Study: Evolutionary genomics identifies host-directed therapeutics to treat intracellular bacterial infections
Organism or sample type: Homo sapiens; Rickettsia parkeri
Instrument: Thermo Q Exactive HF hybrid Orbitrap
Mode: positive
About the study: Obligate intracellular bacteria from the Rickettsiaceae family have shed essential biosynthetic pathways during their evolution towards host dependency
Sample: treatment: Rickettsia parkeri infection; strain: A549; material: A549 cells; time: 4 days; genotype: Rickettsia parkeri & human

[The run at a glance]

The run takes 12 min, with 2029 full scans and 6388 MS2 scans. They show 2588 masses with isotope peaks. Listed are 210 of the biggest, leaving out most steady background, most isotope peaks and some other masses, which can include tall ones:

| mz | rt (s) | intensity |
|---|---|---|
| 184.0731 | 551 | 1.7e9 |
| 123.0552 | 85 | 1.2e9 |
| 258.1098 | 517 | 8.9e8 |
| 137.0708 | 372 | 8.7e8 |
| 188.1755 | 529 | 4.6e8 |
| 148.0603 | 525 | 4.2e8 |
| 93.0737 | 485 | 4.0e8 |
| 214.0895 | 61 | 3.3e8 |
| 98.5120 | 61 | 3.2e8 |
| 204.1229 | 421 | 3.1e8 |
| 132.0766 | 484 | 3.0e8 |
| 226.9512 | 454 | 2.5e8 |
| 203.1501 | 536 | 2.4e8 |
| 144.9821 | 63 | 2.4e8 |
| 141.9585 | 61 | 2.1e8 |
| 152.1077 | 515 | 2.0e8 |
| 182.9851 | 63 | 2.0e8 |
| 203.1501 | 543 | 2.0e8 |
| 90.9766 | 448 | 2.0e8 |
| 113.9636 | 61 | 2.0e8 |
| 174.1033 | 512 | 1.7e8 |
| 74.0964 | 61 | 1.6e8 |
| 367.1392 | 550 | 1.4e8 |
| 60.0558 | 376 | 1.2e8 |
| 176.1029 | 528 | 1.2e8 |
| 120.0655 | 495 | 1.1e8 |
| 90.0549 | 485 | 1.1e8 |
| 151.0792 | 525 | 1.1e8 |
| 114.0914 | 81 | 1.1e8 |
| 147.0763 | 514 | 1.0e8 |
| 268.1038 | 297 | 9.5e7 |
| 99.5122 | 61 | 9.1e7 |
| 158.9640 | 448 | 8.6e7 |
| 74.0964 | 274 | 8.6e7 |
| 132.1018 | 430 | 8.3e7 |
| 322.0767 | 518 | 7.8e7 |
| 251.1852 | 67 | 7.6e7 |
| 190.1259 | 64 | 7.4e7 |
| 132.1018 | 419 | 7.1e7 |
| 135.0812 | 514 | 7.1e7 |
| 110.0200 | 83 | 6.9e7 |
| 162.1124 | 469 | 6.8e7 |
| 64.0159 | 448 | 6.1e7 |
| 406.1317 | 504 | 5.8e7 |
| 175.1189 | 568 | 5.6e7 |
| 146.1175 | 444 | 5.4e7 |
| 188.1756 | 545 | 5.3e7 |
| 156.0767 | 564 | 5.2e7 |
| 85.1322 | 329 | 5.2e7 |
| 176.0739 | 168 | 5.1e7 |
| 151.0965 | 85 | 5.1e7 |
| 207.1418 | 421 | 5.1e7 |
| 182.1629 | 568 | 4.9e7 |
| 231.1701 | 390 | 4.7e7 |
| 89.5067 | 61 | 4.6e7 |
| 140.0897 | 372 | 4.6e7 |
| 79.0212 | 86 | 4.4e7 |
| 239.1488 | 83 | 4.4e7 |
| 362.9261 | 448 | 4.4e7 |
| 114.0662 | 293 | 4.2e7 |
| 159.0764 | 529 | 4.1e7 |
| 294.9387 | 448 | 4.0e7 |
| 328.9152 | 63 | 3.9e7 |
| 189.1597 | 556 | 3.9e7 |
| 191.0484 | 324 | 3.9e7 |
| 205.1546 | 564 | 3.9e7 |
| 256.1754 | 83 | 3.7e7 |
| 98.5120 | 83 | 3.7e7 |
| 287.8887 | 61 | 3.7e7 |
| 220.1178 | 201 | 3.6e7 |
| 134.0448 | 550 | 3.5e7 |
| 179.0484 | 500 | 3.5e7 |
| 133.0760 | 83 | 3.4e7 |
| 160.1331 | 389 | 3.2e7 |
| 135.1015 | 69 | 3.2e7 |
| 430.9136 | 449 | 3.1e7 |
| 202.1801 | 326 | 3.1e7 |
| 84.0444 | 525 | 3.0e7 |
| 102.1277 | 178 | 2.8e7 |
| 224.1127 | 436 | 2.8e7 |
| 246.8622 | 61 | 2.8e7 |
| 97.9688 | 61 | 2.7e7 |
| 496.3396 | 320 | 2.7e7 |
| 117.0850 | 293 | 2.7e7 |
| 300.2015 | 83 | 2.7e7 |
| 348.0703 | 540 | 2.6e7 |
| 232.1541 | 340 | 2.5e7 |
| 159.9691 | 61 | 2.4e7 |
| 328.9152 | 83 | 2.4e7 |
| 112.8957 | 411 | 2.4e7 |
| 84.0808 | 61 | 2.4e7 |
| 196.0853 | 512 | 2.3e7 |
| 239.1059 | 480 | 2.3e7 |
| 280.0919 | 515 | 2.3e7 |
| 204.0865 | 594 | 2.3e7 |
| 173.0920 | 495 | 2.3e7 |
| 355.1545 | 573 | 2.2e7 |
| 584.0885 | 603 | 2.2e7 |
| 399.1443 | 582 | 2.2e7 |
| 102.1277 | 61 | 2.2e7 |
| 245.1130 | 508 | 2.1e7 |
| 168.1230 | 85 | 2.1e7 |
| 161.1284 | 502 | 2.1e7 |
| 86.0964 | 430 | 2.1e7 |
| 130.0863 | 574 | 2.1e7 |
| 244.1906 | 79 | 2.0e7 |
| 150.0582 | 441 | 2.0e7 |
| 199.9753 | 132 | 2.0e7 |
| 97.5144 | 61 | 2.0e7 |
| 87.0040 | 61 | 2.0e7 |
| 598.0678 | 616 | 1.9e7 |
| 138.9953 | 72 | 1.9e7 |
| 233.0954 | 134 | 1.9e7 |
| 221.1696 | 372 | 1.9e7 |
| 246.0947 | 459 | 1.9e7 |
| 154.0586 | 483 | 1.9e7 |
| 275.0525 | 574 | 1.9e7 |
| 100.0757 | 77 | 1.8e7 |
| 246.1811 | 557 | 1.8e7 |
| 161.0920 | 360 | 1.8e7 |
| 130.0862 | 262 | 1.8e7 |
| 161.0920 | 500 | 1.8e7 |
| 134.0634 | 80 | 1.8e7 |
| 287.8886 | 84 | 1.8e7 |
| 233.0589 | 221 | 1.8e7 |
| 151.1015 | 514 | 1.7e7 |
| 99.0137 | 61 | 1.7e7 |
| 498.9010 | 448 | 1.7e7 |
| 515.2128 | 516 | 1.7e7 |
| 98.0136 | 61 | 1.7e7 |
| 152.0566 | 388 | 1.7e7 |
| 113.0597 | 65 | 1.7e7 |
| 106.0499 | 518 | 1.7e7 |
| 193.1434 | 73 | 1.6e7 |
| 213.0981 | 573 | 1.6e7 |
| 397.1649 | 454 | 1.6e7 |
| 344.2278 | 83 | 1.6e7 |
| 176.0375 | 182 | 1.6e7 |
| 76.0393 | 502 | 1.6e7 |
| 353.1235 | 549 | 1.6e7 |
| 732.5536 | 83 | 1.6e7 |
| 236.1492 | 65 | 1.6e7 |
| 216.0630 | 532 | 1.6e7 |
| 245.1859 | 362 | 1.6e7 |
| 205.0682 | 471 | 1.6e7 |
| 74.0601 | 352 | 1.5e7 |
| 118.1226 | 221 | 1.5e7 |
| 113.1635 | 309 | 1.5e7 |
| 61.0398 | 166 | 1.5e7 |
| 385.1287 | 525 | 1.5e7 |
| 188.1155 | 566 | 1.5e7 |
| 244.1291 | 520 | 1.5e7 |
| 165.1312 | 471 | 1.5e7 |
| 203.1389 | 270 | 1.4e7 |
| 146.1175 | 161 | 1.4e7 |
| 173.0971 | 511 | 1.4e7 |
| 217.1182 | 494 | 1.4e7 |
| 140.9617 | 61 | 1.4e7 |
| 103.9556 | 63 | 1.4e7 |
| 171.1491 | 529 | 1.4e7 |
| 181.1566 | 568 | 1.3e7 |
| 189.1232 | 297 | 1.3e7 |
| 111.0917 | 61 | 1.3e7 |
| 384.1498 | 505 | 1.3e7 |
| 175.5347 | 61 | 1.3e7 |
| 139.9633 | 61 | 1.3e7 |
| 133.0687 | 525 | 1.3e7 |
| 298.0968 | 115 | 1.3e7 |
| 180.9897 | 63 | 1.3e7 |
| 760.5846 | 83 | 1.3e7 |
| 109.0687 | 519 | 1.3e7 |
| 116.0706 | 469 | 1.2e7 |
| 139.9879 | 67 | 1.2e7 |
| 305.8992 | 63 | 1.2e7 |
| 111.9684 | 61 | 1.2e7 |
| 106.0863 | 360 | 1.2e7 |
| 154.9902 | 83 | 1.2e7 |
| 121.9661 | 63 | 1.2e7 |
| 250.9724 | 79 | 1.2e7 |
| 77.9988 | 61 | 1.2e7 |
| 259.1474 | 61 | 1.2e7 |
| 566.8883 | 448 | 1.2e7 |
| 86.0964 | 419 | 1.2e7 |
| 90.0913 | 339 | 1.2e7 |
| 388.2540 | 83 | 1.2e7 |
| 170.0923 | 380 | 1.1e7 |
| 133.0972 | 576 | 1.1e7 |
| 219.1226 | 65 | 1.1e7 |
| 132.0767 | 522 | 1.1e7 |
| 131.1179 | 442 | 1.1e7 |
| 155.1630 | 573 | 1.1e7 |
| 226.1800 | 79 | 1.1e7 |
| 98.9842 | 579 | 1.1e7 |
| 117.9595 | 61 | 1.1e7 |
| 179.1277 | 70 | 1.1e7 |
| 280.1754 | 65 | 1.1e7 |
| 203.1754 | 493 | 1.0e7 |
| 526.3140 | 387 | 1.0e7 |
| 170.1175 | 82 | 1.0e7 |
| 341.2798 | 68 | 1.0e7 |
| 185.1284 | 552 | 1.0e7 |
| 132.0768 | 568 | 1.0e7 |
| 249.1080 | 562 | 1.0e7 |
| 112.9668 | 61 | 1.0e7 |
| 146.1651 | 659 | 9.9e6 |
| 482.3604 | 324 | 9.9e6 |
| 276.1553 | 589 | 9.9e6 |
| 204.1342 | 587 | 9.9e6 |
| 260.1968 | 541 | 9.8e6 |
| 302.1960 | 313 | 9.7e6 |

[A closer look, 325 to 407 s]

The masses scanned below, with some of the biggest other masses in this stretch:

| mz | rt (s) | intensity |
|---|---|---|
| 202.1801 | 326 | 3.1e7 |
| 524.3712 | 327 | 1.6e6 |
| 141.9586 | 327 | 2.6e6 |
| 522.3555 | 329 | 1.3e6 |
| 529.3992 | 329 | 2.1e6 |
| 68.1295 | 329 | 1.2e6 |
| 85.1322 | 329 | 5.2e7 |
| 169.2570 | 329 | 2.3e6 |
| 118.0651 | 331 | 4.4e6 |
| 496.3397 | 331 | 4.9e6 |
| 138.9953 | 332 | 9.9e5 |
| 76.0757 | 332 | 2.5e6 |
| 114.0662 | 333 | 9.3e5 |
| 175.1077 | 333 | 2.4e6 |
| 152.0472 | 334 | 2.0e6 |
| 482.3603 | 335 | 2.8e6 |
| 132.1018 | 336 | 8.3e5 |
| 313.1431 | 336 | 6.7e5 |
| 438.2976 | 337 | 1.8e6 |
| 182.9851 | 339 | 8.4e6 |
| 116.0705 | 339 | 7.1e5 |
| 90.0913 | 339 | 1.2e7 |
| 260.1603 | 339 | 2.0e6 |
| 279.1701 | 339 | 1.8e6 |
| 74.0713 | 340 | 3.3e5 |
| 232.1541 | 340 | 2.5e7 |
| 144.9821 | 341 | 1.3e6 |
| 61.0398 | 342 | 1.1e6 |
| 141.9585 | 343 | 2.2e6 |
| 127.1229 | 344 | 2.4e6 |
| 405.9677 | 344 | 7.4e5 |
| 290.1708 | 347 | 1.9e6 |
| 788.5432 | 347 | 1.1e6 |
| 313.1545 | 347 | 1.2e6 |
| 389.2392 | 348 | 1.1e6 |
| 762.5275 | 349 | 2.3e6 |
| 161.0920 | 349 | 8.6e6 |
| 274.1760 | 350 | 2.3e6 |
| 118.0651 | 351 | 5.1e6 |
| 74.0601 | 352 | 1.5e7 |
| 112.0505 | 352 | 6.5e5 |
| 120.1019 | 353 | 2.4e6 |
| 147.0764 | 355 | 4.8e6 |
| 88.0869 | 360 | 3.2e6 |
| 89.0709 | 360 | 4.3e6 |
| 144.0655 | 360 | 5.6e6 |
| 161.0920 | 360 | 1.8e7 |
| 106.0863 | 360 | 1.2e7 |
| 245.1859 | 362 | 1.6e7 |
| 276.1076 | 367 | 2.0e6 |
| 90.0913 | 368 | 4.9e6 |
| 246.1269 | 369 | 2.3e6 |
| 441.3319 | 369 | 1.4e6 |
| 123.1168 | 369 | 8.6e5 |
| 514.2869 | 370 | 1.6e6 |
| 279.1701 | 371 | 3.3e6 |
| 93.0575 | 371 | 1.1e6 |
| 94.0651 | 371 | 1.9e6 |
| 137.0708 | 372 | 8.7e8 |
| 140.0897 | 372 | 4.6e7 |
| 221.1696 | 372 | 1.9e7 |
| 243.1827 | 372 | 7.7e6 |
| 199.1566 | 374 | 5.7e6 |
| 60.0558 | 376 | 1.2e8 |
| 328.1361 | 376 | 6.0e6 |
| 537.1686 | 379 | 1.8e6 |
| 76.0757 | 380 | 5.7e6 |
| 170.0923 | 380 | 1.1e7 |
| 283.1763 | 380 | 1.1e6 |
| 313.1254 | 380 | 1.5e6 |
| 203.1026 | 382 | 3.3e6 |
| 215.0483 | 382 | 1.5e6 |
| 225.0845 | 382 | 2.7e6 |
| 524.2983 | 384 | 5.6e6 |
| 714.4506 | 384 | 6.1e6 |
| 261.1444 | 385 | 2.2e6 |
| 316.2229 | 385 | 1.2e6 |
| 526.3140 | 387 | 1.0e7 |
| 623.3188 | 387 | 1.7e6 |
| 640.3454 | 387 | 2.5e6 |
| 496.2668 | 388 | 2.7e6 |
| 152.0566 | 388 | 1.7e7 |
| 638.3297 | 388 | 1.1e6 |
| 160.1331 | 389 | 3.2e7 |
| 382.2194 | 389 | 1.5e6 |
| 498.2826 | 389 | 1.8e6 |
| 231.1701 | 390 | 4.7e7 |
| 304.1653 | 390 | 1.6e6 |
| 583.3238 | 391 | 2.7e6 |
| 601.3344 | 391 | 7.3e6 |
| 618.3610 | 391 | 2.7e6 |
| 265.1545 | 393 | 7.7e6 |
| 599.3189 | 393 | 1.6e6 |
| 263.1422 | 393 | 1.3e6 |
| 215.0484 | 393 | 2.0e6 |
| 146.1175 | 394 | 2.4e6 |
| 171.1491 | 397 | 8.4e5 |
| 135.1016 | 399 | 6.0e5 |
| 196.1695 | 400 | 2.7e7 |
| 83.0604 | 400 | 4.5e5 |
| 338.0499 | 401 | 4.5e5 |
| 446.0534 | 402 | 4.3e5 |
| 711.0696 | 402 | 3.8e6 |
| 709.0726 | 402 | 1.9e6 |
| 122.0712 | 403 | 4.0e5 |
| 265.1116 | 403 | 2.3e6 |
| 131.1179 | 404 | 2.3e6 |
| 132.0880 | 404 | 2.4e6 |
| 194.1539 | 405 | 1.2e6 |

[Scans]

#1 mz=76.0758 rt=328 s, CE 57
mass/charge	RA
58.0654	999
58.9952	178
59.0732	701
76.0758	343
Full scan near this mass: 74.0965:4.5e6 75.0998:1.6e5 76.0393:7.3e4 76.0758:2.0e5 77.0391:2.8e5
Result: Losses from the precursor: H2O to 58.0654. [M+H]+ of C3H9NO, probably Trimethylamine N-oxide, C[N+](C)(C)[O-]. Confidence 0.77. Class: Organonitrogen compounds.
Ranked candidates for C3H9NO [M+H]+: Trimethylamine N-oxide, C[N+](C)(C)[O-], p=77%; none of these, p=23%

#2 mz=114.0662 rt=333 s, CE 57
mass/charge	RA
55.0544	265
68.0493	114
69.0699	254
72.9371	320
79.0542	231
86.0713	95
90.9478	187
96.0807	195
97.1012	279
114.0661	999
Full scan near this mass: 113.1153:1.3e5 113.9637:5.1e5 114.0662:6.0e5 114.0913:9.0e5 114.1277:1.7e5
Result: Best ion formula, uncertain: C4H8N3O+. The spectrum may be mixed.

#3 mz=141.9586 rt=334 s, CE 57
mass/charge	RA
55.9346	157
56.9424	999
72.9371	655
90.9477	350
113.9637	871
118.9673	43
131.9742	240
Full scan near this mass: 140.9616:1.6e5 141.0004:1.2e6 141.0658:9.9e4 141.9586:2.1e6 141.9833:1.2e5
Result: Reads as inorganic or metal-containing ion. Confidence 0.80.

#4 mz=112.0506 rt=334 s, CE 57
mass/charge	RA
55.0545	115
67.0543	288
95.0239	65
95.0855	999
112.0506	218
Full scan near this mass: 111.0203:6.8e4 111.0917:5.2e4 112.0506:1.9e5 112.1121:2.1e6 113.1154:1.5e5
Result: Ion formula C4H6N3O+; adduct and structure open. Some main peaks are unassigned, so the spectrum may be mixed. The spectrum may be mixed.

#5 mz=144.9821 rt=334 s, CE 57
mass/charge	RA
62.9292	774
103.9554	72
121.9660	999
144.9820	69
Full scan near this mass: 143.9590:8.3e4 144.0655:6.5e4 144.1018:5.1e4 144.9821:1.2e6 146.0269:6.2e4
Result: Reads as inorganic or metal-containing ion. Confidence 0.80.

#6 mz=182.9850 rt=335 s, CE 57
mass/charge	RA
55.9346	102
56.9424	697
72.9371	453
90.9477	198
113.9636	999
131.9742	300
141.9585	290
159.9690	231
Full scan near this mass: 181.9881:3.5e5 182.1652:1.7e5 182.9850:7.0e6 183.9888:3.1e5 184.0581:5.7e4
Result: Reads as inorganic or metal-containing ion. Confidence 0.80.

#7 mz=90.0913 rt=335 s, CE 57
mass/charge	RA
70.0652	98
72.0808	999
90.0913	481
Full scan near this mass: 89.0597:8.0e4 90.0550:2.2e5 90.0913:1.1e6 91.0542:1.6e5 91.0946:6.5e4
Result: Losses from the precursor: H2O to 72.0808. [M+H]+ of C4H11NO, probably Dimethylethanolamine, CN(C)CCO. Confidence 0.77. Class: Organonitrogen compounds.
Ranked candidates for C4H11NO [M+H]+: Dimethylethanolamine, CN(C)CCO, p=77%; none of these, p=23%

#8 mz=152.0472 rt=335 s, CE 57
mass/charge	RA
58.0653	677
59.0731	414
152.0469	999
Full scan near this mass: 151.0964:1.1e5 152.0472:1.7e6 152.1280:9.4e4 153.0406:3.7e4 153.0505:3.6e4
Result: [M+K]+ of C6H11NO; best candidate, uncertain: Caprolactam, OC1=NCCCCC1. This ion alone may not settle the call. Confidence 0.62.

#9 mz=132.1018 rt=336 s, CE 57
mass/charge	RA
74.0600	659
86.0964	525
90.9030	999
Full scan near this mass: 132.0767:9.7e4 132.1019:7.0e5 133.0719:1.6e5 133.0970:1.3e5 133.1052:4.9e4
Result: Losses from the precursor: CH2O2 to 86.0964. Likely formula C6H13NO2 ([M+H]+, ion C6H14NO2+). Confidence 0.77.
Ranked candidates for C6H13NO2 [M+H]+: Isoleucine, CCC(C)C(N)C(=O)O, p=11%; N-ethyl-N-(1-hydroxypropyl)formamide, CCC(O)N(C=O)CC, p=3%; none of these, p=86%

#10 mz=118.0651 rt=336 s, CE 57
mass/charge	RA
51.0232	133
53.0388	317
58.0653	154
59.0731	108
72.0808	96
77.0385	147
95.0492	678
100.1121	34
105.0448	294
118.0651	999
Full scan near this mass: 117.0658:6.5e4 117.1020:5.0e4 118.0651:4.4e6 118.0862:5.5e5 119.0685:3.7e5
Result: Ion formula C8H8N+; adduct and structure open.

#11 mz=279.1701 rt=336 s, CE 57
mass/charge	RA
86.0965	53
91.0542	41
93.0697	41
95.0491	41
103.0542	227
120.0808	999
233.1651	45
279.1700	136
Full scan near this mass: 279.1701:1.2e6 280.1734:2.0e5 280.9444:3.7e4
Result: Fragment formulas: 233.1651 C14H21N2O+, 120.0808 C8H10N+, 103.0542 C8H7+, 86.0965 C5H12N+. Tentatively 2-[[(2S)-2-amino-3-phenylpropanoyl]amino]hexanoic acid, CCCCC(NC(=O)C(N)Cc1ccccc1)C(=O)O or a related isomer (C15H22N2O3, [M+H]+). Confidence 0.52. Class: Carboxylic acids and derivatives.

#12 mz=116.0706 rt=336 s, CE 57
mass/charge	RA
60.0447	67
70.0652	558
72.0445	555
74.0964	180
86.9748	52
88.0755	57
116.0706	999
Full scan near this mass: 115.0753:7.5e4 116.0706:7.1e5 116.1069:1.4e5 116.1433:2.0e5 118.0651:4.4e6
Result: Losses from the precursor: CO to 88.0755, CH2O2 to 70.0652. [M+H]+ of C5H9NO2, probably Proline, O=C(O)C1CCCN1. Confidence 0.75. Class: Carboxylic acids and derivatives.
Ranked candidates for C5H9NO2 [M+H]+: Proline, O=C(O)C1CCCN1, p=75%; none of these, p=25%

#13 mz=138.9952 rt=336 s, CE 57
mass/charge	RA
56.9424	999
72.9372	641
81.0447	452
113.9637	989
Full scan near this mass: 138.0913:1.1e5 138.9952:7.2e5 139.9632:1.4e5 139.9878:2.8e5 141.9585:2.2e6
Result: Reads as inorganic or metal-containing ion. Confidence 0.80.

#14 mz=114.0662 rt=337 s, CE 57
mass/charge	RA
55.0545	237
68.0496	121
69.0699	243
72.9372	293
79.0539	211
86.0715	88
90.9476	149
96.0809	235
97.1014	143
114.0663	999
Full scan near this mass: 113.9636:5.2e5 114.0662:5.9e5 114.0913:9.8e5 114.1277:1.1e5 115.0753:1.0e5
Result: Losses from the precursor: CO to 86.0715. Likely formula C4H7N3O ([M+H]+, ion C4H8N3O+). The spectrum may be mixed.

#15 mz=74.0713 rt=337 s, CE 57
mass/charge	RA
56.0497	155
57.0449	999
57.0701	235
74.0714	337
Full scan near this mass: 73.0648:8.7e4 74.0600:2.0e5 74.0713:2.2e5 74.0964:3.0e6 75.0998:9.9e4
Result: Losses from the precursor: NH3 to 57.0449. Likely formula C2H7N3 ([M+H]+, ion C2H8N3+). Confidence 0.99. The spectrum may be mixed.

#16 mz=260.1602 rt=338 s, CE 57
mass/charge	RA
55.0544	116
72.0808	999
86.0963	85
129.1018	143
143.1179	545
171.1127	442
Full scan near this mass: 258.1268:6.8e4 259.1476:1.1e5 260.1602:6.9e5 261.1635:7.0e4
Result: Tentatively Val-Ala-Ala, CC(NC(=O)C(C)NC(=O)C(N)C(C)C)C(=O)O or a related isomer (C11H21N3O4, [M+H]+). Confidence 0.70. Class: Polypeptides.

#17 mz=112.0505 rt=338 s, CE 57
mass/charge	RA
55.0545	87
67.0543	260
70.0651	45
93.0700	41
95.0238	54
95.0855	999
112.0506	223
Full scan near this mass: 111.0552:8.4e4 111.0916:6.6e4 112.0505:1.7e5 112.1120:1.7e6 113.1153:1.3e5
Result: Ion formula C4H6N3O+; adduct and structure open. Some main peaks are unassigned, so the spectrum may be mixed. The spectrum may be mixed.

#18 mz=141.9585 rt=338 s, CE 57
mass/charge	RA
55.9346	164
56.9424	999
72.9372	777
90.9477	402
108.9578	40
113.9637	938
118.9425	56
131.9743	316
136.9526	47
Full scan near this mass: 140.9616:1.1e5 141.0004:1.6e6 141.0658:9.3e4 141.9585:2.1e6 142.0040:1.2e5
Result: Reads as inorganic or metal-containing ion. Confidence 0.80.

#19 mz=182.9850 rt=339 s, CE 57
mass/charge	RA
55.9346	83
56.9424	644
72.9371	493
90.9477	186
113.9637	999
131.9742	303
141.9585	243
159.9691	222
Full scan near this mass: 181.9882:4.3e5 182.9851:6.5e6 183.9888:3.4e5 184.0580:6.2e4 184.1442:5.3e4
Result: Reads as inorganic or metal-containing ion. Confidence 0.80.

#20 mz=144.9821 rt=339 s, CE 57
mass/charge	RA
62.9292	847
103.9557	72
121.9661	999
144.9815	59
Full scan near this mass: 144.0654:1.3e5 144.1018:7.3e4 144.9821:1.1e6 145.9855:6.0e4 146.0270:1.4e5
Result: Reads as inorganic or metal-containing ion. Confidence 0.80.

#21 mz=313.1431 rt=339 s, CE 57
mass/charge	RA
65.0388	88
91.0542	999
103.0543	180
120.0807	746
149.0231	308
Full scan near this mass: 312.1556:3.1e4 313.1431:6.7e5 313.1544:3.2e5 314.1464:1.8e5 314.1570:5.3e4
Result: Fragments with one fitting formula: 120.0807 C8H10N+, 103.0543 C8H7+, 91.0542 C7H7+, 65.0388 C5H5+. Commonly read as 120.0807 (phenylalanine immonium), 91.0542 (benzyl or tropylium), though other structures fit. Formula: undetermined. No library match.

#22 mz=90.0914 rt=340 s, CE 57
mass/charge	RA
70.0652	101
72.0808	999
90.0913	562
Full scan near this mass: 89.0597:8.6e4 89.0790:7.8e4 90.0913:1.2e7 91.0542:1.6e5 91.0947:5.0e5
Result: Losses from the precursor: H2O to 72.0808. [M+H]+ of C4H11NO, probably Dimethylethanolamine, CN(C)CCO. Confidence 0.77. Class: Organonitrogen compounds.
Ranked candidates for C4H11NO [M+H]+: Dimethylethanolamine, CN(C)CCO, p=77%; none of these, p=23%

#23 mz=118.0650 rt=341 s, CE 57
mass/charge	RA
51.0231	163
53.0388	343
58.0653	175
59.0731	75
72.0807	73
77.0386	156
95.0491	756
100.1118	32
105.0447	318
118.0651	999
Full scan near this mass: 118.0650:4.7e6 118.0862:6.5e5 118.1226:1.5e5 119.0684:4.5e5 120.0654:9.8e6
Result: Ion formula C8H8N+; adduct and structure open.

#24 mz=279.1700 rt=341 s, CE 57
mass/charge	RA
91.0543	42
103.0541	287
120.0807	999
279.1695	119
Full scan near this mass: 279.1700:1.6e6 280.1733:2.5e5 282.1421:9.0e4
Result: Tentatively 2-[[(2S)-2-amino-3-phenylpropanoyl]amino]hexanoic acid, CCCCC(NC(=O)C(N)Cc1ccccc1)C(=O)O or a related isomer (C15H22N2O3, [M+H]+). Confidence 0.52.

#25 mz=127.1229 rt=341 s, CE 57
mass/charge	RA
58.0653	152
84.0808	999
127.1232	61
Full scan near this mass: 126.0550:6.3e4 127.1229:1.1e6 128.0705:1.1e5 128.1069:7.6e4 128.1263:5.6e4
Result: Likely formula C7H14N2 ([M+H]+, ion C7H15N2+). Confidence 0.80.

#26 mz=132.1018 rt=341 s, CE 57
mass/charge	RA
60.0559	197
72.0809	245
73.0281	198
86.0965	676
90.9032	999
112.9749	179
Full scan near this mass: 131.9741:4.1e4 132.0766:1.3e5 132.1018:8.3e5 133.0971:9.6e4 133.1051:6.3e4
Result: Losses from the precursor: CH2O2 to 86.0965, C3H9N to 73.0281, C2H4O2 to 72.0809. Assigned ions: 86.0965 C5H12N+, 73.0281 C3H5O2+, 72.0809 C4H10N+. Likely formula C6H13NO2 ([M+H]+, ion C6H14NO2+).

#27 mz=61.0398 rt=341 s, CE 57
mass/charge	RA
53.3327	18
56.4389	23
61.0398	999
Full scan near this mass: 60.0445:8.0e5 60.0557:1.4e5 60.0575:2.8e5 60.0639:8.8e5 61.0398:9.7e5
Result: Best ion formula, uncertain: CH5N2O+. Possibly formed in the source.

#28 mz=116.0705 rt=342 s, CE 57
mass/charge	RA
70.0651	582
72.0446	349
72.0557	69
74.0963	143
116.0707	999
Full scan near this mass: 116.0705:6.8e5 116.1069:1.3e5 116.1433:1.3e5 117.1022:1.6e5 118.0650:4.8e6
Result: Losses from the precursor: CH2O2 to 70.0651. [M+H]+ of C5H9NO2, probably Proline, O=C(O)C1CCCN1. Confidence 0.75. Class: Carboxylic acids and derivatives.
Ranked candidates for C5H9NO2 [M+H]+: Proline, O=C(O)C1CCCN1, p=75%; none of these, p=25%

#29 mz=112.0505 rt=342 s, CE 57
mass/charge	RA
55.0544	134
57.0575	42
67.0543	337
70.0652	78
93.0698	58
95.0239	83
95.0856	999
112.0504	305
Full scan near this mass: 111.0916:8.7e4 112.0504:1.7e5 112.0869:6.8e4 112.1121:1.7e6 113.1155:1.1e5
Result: Ion formula C4H6N3O+; adduct and structure open. Some main peaks are unassigned, so the spectrum may be mixed. The spectrum may be mixed.

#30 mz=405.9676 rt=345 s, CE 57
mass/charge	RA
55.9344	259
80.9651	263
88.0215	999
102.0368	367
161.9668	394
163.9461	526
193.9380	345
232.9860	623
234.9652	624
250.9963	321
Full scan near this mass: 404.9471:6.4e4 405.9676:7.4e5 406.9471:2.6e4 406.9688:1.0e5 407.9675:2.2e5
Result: Reads as inorganic or metal-containing ion. Confidence 0.65.

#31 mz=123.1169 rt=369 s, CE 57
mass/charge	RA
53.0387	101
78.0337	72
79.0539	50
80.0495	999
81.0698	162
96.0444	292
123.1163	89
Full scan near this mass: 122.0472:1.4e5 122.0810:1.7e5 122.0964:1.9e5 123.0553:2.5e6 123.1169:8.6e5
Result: Best ion formula, uncertain: C9H15+. This spectrum alone may not be enough to confirm it. The spectrum may be mixed.

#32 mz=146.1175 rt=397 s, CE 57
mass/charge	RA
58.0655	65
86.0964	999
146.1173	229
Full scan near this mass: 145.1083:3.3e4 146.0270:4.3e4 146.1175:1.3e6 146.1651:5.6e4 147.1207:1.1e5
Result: Ion formula C7H16NO2+; adduct and structure open. Confidence 1.00.

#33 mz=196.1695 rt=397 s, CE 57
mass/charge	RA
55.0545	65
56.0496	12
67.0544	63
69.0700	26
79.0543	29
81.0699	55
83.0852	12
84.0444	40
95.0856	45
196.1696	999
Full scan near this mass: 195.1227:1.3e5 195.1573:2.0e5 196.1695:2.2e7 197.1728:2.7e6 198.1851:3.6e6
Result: Peaks explained: 67.0544 C5H7+, 55.0545 C4H7+. Likely formula C12H21NO ([M+H]+, ion C12H22NO+). Confidence 0.75.
Ranked candidates for C12H21NO [M+H]+: 5-[(E)-oct-1-enyl]pyrrolidin-2-one, CCCCCCC=CC1CCC(=O)N1, p=16%; none of these, p=84%

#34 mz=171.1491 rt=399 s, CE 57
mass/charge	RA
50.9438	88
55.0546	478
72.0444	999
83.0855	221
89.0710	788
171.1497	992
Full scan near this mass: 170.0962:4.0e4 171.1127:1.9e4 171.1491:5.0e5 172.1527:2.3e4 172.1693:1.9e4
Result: Assigned product ions: 89.0710 C3H9N2O+, 83.0855 C6H11+, 72.0444 C3H6NO+, 55.0546 C4H7+. Likely formula C9H18N2O ([M+H]+, ion C9H19N2O+). Confidence 0.98.
Ranked candidates for C9H18N2O [M+H]+: 3-Cyclohexyl-1,1-dimethylurea, CN(C)C(=O)NC1CCCCC1, p=26%; none of these, p=74%

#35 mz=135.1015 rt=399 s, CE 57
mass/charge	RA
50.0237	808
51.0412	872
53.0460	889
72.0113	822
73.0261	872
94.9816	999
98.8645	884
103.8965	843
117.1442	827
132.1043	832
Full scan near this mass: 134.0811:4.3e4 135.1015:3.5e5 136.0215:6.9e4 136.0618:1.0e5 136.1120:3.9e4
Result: Ion formula C6H15O3+; adduct and structure open. This scan alone may not settle the call. Some main peaks are unassigned, so the spectrum may be mixed.

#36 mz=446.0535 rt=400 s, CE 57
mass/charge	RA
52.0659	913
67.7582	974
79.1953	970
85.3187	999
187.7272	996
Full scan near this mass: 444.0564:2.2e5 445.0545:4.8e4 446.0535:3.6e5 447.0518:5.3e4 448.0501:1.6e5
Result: Best ion formula, uncertain: C20H21BrN3O2S+. This scan alone may not settle the call. Some main peaks are unassigned, so the spectrum may be mixed.

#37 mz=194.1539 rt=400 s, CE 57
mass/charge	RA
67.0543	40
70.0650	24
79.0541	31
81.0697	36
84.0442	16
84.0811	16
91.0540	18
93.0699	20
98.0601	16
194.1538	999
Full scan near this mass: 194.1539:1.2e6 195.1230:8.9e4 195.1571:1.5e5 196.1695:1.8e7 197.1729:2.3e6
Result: Likely formula C12H19NO ([M+H]+, ion C12H20NO+). Confidence 0.84.
Ranked candidates for C12H19NO [M+H]+: 1-azatricyclo[7.3.1.05,13]tridecan-2-one, O=C1CCC2CCCC3CCCN1C32, p=15%; 4-methyl-9-azatricyclo[7.3.0.03,5]dodecan-8-one, CC1C2CCC(=O)N3CCCC3CC12, p=6%; C=CCC1CCCC(=O)N2CCCC12, p=5%; none of these, p=74%

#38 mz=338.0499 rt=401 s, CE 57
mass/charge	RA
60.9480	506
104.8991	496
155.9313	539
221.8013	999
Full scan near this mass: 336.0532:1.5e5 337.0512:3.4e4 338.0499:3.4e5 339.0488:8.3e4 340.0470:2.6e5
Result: Reads as inorganic or metal-containing ion. Confidence 0.65.

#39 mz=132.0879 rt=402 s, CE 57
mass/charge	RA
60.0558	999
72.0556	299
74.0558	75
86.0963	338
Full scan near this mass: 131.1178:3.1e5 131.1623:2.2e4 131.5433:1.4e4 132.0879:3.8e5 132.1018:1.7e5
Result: Likely formula C3H9N5O ([M+H]+, ion C3H10N5O+). Confidence 0.99.
Ranked candidates for C3H9N5O [M+H]+: (diaminomethylideneamino)methylurea, NC(=O)NCN=C(N)N, p=44%; N=C(N)N(CO)C(=N)N (in silico), p=3%; none of these, p=53%

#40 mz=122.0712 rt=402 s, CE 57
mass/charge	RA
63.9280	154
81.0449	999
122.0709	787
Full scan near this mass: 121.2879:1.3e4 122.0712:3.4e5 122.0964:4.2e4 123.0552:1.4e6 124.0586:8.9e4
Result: Ion formula C6H8N3+; adduct and structure open. This scan alone may not settle the call. Confidence 0.98.

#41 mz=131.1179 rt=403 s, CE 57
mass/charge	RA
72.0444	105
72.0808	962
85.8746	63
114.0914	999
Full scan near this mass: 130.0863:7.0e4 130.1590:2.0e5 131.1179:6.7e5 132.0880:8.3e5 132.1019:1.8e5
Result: N-acetylputrescine, CC(=O)NCCCCN; C6H14N2O, [M+H]+. No standard was run. Confidence 1.00.
Ranked candidates for C6H14N2O [M+H]+: N-acetylputrescine, CC(=O)NCCCCN, p=100%; none of these, p=0%

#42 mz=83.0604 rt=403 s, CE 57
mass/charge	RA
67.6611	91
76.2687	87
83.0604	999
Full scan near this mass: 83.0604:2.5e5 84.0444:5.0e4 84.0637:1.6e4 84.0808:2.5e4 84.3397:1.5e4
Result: Ion formula C4H7N2+; adduct and structure open. This scan alone may not settle the call.

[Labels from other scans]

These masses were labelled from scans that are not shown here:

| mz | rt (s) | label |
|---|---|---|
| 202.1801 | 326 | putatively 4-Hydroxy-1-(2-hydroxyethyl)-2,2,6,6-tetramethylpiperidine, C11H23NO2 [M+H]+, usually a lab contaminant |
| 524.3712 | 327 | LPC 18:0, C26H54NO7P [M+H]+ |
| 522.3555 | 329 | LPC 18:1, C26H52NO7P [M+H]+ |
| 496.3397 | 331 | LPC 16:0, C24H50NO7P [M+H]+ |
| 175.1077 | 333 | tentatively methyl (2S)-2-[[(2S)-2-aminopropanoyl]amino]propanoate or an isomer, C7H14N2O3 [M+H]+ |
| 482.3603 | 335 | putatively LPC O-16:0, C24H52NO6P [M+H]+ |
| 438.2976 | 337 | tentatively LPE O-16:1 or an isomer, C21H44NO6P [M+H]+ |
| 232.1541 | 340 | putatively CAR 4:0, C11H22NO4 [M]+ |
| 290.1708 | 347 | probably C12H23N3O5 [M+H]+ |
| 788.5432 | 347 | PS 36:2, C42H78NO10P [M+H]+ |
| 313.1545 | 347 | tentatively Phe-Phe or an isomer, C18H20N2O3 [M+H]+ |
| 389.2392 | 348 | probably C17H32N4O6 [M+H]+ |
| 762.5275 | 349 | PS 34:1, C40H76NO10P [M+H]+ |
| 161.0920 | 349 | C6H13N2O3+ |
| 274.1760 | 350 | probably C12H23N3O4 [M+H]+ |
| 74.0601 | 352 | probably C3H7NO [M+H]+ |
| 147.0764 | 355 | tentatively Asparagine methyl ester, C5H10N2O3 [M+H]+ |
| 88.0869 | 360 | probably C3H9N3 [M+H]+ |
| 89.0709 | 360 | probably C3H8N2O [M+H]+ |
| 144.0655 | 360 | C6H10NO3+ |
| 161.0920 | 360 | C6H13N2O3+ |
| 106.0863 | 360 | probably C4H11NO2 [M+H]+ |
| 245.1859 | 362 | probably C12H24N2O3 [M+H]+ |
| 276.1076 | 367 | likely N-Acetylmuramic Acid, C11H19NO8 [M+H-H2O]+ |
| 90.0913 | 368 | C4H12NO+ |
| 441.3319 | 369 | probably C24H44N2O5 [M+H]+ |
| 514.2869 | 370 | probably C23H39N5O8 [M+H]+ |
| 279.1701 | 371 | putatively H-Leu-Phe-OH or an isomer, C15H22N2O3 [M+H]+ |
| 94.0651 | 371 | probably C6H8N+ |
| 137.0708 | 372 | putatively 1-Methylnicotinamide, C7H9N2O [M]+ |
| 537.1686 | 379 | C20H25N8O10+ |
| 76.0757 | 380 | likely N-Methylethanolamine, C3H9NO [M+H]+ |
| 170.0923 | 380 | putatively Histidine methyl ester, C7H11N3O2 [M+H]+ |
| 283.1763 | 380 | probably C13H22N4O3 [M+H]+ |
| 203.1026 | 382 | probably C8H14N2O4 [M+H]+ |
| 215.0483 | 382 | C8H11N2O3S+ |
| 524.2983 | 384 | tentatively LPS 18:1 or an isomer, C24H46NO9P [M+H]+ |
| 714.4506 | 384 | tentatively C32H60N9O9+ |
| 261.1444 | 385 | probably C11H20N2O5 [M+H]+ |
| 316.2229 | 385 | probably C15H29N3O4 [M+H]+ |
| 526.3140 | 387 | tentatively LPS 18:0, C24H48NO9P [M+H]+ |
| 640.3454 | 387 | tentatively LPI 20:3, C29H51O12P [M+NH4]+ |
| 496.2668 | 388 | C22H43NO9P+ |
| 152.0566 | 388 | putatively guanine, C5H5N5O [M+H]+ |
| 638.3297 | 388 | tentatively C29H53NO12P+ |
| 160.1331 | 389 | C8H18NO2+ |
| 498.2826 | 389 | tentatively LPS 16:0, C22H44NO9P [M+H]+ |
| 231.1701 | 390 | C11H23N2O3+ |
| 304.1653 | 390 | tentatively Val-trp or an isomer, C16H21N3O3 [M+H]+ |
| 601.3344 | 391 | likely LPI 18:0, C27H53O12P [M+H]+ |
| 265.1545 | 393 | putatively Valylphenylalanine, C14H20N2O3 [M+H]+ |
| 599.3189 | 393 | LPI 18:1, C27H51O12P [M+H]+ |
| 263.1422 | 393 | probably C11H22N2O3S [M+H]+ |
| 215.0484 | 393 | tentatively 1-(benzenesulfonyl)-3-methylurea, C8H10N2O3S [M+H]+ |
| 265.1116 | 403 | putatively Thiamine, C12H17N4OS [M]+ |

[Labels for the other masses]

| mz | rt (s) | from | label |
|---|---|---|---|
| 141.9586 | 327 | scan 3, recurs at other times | probably an inorganic or metal-containing ion (perhaps background, or a peak's tail) |
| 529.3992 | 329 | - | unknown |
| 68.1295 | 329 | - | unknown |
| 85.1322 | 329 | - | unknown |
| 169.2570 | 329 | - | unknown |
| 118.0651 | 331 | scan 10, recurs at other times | probably C8H8N+ (perhaps background, or a peak's tail) |
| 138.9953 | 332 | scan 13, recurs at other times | probably an inorganic or metal-containing ion (perhaps background, or a peak's tail) |
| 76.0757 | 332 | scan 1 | likely Trimethylamine N-oxide, C3H9NO [M+H]+ |
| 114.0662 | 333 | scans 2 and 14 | probably C4H7N3O [M+H]+ (the spectrum may be mixed) |
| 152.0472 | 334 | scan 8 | tentatively Caprolactam, C6H11NO [M+K]+, usually a lab contaminant |
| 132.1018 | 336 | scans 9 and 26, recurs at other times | probably C6H13NO2 [M+H]+ (perhaps background, or a peak's tail) |
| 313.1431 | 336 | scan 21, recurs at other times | unknown (perhaps background, or a peak's tail) |
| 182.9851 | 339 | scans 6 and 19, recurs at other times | probably an inorganic or metal-containing ion (perhaps background, or a peak's tail) |
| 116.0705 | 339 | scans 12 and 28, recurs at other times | likely Proline, C5H9NO2 [M+H]+ (perhaps background, or a peak's tail) |
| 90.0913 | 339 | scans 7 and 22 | likely Dimethylethanolamine, C4H11NO [M+H]+ |
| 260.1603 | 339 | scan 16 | tentatively Val-Ala-Ala or an isomer, C11H21N3O4 [M+H]+ |
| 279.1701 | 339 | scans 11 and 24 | tentatively 2-[[(2S)-2-amino-3-phenylpropanoyl]amino]hexanoic acid or an isomer, C15H22N2O3 [M+H]+ |
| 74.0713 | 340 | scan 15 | probably C2H7N3 [M+H]+ (the spectrum may be mixed) |
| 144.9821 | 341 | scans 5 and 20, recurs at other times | probably an inorganic or metal-containing ion (perhaps background, or a peak's tail) |
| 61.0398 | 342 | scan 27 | tentatively CH5N2O+ |
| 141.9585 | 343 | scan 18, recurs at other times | probably an inorganic or metal-containing ion (perhaps background, or a peak's tail) |
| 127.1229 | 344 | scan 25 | probably C7H14N2 [M+H]+ |
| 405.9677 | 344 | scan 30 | probably an inorganic or metal-containing ion |
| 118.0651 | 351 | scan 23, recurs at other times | probably C8H8N+ (perhaps background, or a peak's tail) |
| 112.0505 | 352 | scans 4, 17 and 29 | probably C4H6N3O+ (the spectrum may be mixed) |
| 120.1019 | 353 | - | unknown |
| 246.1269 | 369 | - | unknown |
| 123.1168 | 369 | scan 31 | tentatively C9H15+ (the spectrum may be mixed) |
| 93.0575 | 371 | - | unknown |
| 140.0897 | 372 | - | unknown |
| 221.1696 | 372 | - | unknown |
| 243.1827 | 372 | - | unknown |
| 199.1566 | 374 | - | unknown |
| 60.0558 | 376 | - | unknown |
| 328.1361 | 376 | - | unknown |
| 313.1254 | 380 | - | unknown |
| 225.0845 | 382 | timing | probably [M+Na]+ of the molecule that gives 203.1026 (C8H14N2O4) |
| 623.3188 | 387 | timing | probably [M+H]+ of the molecule that gives 640.3454 (tentatively LPI 20:3) |
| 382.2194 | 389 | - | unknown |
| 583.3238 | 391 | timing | probably [M+H-H2O]+ of the molecule that gives 601.3344 (likely LPI 18:0) |
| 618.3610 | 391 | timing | probably [M+NH4]+ of the molecule that gives 601.3344 (likely LPI 18:0) |
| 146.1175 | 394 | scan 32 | C7H16NO2+ |
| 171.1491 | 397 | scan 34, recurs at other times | probably C9H18N2O [M+H]+ (perhaps background, or a peak's tail) |
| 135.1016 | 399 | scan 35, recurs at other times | probably C6H15O3+ (the spectrum may be mixed) (perhaps background, or a peak's tail) |
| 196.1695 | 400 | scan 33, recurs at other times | probably C12H21NO [M+H]+ (perhaps background, or a peak's tail) |
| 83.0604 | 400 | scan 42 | probably C4H7N2+ |
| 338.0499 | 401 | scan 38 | probably an inorganic or metal-containing ion |
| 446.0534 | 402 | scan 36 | tentatively C20H21BrN3O2S+ (the spectrum may be mixed) |
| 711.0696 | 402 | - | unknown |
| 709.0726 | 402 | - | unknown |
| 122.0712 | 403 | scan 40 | probably C6H8N3+ |
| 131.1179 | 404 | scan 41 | N-acetylputrescine, C6H14N2O [M+H]+ |
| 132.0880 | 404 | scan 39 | probably C3H9N5O [M+H]+ |
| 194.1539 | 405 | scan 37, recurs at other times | probably C12H19NO [M+H]+ (perhaps background, or a peak's tail) |

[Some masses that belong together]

- At 382 s, 2 masses probably come from one molecule, C8H14N2O4: 203.1026 [M+H]+ and 225.0845 [M+Na]+.
- At 387 s, 2 masses probably come from one molecule, tentatively LPI 20:3 (C29H51O12P): 640.3454 [M+NH4]+ and 623.3188 [M+H]+.
- At 391 s, 3 masses probably come from one molecule, likely LPI 18:0 (C27H53O12P): 601.3344 [M+H]+, 618.3610 [M+NH4]+ and 583.3238 [M+H-H2O]+.